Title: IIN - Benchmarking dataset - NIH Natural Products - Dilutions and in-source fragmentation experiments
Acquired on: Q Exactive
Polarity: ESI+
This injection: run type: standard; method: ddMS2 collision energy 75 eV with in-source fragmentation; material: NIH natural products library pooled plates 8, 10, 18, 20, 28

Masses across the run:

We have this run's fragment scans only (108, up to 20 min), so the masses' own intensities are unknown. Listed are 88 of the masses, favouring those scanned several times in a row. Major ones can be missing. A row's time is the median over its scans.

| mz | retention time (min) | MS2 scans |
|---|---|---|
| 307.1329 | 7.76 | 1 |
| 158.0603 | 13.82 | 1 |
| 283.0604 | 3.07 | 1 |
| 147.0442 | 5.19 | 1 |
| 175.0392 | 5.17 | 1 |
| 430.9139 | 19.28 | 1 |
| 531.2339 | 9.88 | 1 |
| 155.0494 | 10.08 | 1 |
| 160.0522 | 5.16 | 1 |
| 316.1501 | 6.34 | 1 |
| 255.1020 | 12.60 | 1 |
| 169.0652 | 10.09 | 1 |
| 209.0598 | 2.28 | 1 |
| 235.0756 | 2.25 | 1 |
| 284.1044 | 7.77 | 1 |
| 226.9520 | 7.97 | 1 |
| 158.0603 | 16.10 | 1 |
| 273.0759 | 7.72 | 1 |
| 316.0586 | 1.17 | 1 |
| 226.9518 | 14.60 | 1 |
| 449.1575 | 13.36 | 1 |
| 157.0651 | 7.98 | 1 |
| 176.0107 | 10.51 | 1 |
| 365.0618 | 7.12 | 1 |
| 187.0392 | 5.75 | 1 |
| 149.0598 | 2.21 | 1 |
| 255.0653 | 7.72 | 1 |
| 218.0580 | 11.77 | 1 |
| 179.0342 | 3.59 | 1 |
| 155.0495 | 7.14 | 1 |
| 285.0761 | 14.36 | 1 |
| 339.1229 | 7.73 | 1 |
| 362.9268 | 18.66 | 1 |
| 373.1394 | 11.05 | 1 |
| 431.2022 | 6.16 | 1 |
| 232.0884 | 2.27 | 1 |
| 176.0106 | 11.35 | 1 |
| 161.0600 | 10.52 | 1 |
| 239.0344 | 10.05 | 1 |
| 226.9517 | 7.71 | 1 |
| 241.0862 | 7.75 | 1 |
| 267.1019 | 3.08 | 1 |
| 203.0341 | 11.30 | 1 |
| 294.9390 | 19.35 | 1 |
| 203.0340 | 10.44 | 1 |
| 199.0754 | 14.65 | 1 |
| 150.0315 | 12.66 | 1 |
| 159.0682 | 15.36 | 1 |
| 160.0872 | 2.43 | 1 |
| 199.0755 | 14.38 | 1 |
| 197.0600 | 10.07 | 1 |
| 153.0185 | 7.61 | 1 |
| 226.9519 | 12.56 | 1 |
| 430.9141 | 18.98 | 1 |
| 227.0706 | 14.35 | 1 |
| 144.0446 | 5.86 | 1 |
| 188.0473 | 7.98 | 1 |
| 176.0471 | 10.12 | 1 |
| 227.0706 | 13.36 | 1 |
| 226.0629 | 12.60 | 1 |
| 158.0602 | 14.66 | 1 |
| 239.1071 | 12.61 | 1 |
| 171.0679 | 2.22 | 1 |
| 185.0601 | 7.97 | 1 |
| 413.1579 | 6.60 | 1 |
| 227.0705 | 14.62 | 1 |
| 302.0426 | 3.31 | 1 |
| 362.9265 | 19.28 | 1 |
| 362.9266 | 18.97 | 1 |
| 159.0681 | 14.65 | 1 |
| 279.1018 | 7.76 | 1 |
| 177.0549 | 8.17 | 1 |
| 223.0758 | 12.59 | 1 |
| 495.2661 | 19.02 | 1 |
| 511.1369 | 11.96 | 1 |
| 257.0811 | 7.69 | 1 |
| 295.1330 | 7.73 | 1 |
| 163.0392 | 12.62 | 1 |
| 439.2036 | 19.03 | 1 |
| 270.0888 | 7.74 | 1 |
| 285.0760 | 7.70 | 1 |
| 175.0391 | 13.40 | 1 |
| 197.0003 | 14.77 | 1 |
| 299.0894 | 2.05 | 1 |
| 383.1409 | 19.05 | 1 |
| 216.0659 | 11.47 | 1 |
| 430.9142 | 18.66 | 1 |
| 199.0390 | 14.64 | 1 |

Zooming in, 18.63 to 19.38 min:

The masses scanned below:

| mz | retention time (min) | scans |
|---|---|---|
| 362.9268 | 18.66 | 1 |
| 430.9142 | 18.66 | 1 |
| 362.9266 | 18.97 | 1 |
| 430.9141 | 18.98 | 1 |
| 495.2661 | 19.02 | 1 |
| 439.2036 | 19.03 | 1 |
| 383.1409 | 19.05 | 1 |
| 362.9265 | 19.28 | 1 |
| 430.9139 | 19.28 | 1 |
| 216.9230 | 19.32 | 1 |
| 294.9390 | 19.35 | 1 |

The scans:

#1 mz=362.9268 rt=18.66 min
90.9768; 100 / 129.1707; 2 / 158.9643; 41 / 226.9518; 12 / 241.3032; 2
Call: Likely salt cluster ion. Estimated probability 0.94.

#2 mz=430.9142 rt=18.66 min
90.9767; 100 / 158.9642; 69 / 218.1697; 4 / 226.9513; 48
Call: Likely salt cluster ion. Estimated probability 0.84.

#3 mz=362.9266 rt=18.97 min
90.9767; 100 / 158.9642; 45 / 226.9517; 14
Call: Likely salt cluster ion. Estimated probability 0.94.

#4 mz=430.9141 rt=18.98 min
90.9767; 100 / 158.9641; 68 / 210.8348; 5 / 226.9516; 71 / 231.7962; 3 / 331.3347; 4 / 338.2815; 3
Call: Likely salt cluster ion. Estimated probability 0.84.

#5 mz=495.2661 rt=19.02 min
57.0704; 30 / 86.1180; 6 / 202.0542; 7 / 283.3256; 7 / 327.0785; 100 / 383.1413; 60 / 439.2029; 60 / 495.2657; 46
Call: Likely formula C30H39O4P ([M+H]+, ion C30H40O4P+). Estimated probability 0.89.
Peaks:
- 57.0704 = C4H9+
- 327.0785 = C18H16O4P+
- 383.1413 = C22H24O4P+
- 439.2029 = C26H32O4P+ (C4H8 lost)
- 495.2657 = C30H40O4P+ precursor
Possible structures for C30H39O4P [M+H]+ (probability):
- 23% tris(4-tert-butylphenyl) phosphate, CC(C)(C)c1ccc(OP(=O)(Oc2ccc(C(C)(C)C)cc2)Oc2ccc(C(C)(C)C)cc2)cc1
- 8% Tris(tert-butylphenyl) phosphate, CC(C)(C)c1ccccc1OP(=O)(Oc1ccccc1C(C)(C)C)Oc1ccccc1C(C)(C)C
- 69% none of these

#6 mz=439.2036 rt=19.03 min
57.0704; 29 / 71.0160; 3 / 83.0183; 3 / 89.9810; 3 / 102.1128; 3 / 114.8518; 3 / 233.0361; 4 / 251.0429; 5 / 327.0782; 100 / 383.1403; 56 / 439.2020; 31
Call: Likely formula C26H31O4P ([M+H]+, ion C26H32O4P+). Estimated probability 0.98.
Peaks:
- 57.0704 = C4H9+
- 233.0361 = C12H10O3P+
- 327.0782 = C18H16O4P+
- 383.1403 = C22H24O4P+ (C4H8 lost)
- 439.2020 = C26H32O4P+ precursor
Possible structures for C26H31O4P [M+H]+ (probability):
- 16% bis(4-tert-butylphenyl) phenyl phosphate, CC(C)(C)c1ccc(OP(=O)(Oc2ccccc2)Oc2ccc(C(C)(C)C)cc2)cc1
- 15% bis(2-tert-butylphenyl) phenyl phosphate, CC(C)(C)c1ccccc1OP(=O)(Oc1ccccc1)Oc1ccccc1C(C)(C)C
- 5% (2,4-ditert-butylphenyl) diphenyl phosphate, CC(C)(C)c1ccc(OP(=O)(Oc2ccccc2)Oc2ccccc2)c(C(C)(C)C)c1
- 3% bis(3-tert-butylphenyl) phenyl phosphate, CC(C)(C)c1cccc(OP(=O)(Oc2ccccc2)Oc2cccc(C(C)(C)C)c2)c1
- 61% none of these

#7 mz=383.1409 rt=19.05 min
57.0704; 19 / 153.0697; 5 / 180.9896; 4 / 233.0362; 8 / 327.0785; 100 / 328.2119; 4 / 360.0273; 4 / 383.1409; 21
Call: [M+H]+ of C22H23O4P; a weak lead is (2-tert-butylphenyl) diphenyl phosphate, CC(C)(C)c1ccccc1OP(=O)(Oc1ccccc1)Oc1ccccc1 or something close to it. Estimated probability 0.51.
Peaks:
- 57.0704 = C4H9+
- 153.0697 = C12H9+
- 233.0362 = C12H10O3P+
- 327.0785 = C18H16O4P+ (C4H8 lost)
- 383.1409 = C22H24O4P+ precursor
Possible structures for C22H23O4P [M+H]+ (probability):
- 31% (2-tert-butylphenyl) diphenyl phosphate, CC(C)(C)c1ccccc1OP(=O)(Oc1ccccc1)Oc1ccccc1
- 22% (4-tert-butylphenyl) diphenyl phosphate, CC(C)(C)c1ccc(OP(=O)(Oc2ccccc2)Oc2ccccc2)cc1
- 47% none of these

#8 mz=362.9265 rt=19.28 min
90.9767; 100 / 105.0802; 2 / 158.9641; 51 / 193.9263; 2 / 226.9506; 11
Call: Likely salt cluster ion. Estimated probability 0.94.

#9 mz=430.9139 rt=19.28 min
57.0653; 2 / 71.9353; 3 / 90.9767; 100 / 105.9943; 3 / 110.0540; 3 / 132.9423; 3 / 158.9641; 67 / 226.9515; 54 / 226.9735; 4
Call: Likely salt cluster ion. Estimated probability 0.84.

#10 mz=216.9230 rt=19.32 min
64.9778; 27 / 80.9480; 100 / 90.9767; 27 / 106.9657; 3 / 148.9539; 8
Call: Likely inorganic or metal-containing ion. Estimated probability 0.80.

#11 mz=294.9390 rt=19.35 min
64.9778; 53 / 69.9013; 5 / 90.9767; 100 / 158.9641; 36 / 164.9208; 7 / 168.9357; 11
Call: Likely salt cluster ion. Estimated probability 0.80.

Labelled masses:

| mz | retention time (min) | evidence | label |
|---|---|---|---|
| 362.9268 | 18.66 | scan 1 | probably a salt cluster ion |
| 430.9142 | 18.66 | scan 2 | probably a salt cluster ion |
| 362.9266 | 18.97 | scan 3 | probably a salt cluster ion |
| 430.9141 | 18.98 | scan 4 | probably a salt cluster ion |
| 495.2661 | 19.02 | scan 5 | probably C30H39O4P [M+H]+ |
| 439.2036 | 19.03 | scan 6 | probably C26H31O4P [M+H]+ |
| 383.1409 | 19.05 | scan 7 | tentatively (2-tert-butylphenyl) diphenyl phosphate or an isomer, C22H23O4P [M+H]+, usually a lab contaminant |
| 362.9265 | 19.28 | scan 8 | probably a salt cluster ion |
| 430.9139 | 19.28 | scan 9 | probably a salt cluster ion |
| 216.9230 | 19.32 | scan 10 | probably an inorganic or metal-containing ion |
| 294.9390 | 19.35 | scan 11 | probably a salt cluster ion |